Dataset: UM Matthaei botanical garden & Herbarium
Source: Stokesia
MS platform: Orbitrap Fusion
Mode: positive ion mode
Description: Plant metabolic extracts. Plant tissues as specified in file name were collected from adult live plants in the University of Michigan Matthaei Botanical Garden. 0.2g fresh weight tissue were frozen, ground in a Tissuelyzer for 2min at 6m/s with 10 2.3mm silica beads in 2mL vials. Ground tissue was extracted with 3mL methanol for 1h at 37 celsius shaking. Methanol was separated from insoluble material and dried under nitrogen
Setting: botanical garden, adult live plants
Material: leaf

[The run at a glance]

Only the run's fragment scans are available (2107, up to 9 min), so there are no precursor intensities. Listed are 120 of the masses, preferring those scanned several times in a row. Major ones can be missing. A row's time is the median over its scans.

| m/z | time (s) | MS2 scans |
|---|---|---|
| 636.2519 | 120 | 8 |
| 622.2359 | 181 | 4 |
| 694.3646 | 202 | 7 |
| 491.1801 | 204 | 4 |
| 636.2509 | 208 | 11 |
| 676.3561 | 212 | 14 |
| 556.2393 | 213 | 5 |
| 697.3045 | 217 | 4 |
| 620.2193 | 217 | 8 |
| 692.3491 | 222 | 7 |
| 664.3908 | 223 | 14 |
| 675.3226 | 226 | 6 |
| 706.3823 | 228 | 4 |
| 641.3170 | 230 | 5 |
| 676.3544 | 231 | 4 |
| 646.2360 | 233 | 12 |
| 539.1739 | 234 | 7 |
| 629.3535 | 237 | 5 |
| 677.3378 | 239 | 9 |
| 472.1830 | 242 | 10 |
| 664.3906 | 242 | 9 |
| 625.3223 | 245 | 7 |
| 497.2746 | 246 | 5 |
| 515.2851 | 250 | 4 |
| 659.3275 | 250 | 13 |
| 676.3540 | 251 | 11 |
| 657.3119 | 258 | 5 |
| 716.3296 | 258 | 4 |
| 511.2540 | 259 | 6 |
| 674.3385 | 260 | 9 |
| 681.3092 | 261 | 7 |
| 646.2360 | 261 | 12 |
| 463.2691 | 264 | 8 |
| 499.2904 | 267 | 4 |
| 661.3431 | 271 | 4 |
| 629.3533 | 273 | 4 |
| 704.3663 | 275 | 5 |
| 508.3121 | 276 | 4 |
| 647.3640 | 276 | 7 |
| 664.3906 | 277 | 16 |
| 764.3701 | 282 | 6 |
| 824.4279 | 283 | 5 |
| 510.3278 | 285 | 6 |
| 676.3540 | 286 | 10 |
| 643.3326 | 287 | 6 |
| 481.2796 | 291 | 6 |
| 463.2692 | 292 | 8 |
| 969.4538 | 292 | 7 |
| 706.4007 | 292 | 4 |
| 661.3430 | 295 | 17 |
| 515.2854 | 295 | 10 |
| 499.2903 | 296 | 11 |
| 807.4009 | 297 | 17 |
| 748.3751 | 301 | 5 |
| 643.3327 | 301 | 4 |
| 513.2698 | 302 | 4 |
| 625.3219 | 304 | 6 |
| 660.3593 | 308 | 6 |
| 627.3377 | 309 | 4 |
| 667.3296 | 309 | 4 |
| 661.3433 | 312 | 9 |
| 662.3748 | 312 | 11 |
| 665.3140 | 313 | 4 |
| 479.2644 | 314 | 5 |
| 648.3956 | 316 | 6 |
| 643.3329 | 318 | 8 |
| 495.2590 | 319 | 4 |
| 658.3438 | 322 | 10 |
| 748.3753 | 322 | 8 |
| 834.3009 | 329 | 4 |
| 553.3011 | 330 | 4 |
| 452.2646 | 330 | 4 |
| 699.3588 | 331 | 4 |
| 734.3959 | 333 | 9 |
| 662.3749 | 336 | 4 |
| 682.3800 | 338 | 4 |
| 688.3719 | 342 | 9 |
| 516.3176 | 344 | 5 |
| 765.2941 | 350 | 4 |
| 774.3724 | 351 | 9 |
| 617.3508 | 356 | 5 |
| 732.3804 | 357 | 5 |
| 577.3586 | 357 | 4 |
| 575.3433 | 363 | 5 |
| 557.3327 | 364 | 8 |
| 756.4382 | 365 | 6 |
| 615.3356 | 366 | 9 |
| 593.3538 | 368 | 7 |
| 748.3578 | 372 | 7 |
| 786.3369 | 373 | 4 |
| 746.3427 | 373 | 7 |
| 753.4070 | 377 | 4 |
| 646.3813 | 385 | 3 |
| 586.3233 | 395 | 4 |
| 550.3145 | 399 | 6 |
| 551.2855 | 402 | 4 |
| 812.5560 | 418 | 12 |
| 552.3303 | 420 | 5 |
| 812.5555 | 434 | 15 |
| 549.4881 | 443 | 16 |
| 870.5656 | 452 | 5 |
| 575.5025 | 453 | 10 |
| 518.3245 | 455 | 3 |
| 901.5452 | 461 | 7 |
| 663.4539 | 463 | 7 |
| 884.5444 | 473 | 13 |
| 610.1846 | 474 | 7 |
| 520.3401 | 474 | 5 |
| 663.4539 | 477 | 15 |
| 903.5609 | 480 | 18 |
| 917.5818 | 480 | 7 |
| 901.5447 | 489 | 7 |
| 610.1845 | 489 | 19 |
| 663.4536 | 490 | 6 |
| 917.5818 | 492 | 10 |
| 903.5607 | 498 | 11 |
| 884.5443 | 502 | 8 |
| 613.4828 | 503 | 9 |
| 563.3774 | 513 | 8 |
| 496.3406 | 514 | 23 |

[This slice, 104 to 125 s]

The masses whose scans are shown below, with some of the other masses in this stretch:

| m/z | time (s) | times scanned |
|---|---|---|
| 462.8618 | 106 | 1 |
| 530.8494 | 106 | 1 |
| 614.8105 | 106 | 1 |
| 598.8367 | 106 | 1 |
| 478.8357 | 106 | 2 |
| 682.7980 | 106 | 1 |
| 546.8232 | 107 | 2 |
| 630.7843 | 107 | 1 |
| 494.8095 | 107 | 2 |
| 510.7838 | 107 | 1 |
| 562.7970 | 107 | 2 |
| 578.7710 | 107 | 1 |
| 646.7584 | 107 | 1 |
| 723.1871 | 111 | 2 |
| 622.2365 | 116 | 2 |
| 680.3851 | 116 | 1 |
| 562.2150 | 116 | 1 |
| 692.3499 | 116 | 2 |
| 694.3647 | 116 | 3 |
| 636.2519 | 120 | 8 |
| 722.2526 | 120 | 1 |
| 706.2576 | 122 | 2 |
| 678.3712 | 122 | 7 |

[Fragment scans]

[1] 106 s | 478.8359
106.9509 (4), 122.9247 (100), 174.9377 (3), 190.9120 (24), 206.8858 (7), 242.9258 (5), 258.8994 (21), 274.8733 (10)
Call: Likely inorganic or metal-containing ion. (p = 0.80)

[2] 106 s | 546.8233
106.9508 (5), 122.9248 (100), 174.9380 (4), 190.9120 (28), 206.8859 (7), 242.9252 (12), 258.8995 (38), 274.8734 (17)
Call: Likely inorganic or metal-containing ion. (p = 0.80)

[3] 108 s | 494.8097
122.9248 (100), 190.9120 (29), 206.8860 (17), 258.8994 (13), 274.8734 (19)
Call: Likely inorganic or metal-containing ion. (p = 0.80)

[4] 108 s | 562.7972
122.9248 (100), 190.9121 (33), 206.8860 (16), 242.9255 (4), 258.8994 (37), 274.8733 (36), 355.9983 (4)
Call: Likely inorganic or metal-containing ion. (p = 0.80)

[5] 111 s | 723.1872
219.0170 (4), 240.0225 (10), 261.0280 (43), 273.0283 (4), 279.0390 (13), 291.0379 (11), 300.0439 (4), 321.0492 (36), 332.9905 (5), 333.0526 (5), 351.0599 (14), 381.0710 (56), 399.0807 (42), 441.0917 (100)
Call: Level 4: C23H38N4O20S | [M+H]+.

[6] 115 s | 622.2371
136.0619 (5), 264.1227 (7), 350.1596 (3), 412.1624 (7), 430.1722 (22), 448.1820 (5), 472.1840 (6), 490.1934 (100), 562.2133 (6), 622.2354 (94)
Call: Tentative formulas, best first: C26H40NO16+, score 0.67. Under C26H40NO16+: peaks explained: 490.1934 C21H32NO12+, 430.1722 C19H28NO10+, 412.1624 C19H26NO9+, 264.1227 C14H18NO4+. Neutral losses: C5H8O4 to 490.1934.

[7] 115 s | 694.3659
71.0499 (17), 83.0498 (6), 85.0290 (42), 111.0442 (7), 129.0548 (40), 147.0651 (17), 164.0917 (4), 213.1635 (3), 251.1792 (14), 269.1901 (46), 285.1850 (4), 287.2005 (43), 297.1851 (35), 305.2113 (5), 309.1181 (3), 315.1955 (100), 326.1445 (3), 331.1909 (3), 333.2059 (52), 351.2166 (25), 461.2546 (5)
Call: Ion C32H56NO15+, likely [M+NH4]+ of C32H52O15; structure open. (p = 0.98) Class: Prenol lipids.

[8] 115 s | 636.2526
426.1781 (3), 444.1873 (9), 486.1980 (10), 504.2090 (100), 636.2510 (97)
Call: Tentative formulas, best first: C27H42NO16+, score 0.59. Under C27H42NO16+: assigned ions: 504.2090 C22H34NO12+, 486.1980 C22H32NO11+. Neutral losses: C5H8O4 to 504.2090.

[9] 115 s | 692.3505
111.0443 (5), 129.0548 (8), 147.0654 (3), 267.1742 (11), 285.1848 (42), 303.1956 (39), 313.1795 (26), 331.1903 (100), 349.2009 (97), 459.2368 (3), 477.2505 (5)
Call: Assigned ions: 349.2009 C20H29O5+, 331.1903 C20H27O4+, 285.1848 C19H25O2+. Ion C32H54NO15+, likely [M+NH4]+ of C32H50O15; structure open. (p = 0.99) Class: Prenol lipids.

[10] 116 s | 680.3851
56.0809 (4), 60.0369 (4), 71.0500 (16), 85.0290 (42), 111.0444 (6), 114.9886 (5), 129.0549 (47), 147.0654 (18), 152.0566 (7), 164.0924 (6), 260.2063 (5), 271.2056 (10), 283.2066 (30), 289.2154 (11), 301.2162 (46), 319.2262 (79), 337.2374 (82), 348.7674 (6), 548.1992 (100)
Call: Assigned product ions: 337.2374 C20H33O4+, 319.2262 C20H31O3+, 301.2162 C20H29O2+, 129.0549 C6H9O3+. Ion C32H58NO14+, likely [M+NH4]+ of C32H54O14; structure open. (p = 0.97)

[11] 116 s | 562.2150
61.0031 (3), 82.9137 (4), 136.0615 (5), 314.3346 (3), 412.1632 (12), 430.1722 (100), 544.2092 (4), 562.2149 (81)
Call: Neutral losses: C5H8O4 to 430.1722.

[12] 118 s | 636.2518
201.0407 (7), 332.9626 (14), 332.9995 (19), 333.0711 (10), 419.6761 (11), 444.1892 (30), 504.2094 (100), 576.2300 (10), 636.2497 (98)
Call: Neutral losses: C2H4O2 to 576.2300, C5H8O4 to 504.2094.

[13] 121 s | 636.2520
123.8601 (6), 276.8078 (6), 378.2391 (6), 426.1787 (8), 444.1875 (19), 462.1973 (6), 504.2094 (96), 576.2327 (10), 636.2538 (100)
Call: Neutral losses: C2H4O2 to 576.2327, C5H8O4 to 504.2094.

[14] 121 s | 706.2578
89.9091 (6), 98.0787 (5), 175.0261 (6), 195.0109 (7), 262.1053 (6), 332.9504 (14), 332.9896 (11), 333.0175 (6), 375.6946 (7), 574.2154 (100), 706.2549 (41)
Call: Tentative formulas, best first: C34H39F3N3O10+, score 0.81. Top candidate: [M+H]+ of C34H38F3N3O10. Neutral losses: C5H8O4 to 574.2154.

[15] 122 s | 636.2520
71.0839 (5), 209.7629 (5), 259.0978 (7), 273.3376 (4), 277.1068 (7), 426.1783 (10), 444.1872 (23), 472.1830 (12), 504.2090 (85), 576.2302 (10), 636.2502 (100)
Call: Tentative formulas, best first: C27H42NO16+, score 0.42. Neutral losses: C2H4O2 to 576.2302, C5H8O4 to 504.2090.

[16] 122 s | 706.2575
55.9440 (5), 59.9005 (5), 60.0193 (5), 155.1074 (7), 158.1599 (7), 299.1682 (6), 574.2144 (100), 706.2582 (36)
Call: Neutral losses: C5H8O4 to 574.2144. Small ions: 155.1074 C9H15O2+.

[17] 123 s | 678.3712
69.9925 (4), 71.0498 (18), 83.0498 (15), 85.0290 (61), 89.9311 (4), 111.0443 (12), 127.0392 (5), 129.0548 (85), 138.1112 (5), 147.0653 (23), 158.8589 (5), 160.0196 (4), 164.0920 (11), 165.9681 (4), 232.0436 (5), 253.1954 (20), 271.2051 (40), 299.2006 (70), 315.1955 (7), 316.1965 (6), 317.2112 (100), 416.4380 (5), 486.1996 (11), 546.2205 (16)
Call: Fragment formulas: 317.2112 C20H29O3+, 129.0548 C6H9O3+. Ion C32H56NO14+, likely [M+NH4]+ of C32H52O14; structure open. (p = 0.91) Class: Prenol lipids.

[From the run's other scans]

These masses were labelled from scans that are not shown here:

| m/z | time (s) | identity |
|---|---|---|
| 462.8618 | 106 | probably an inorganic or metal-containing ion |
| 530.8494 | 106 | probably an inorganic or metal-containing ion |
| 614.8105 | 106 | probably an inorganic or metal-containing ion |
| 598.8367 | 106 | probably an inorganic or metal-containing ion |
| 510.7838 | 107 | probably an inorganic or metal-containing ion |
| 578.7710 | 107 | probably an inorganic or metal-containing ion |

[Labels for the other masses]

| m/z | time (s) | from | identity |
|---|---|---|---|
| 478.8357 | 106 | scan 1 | probably an inorganic or metal-containing ion |
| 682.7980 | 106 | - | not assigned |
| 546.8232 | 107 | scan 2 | probably an inorganic or metal-containing ion |
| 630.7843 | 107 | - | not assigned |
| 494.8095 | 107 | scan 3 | probably an inorganic or metal-containing ion |
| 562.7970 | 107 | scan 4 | probably an inorganic or metal-containing ion |
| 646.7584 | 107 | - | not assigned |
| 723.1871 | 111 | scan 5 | probably C23H38N4O20S [M+H]+ |
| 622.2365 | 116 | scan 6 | not assigned |
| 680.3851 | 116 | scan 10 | probably C32H54O14 [M+NH4]+ |
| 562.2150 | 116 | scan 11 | not assigned |
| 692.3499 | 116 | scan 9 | probably C32H50O15 [M+NH4]+ |
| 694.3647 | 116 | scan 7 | probably C32H52O15 [M+NH4]+ |
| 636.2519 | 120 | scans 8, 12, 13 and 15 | not assigned |
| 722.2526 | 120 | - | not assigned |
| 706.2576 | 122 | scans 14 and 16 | not assigned |
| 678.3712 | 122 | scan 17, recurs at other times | probably C32H52O14 [M+NH4]+ (perhaps background, or a peak's tail) |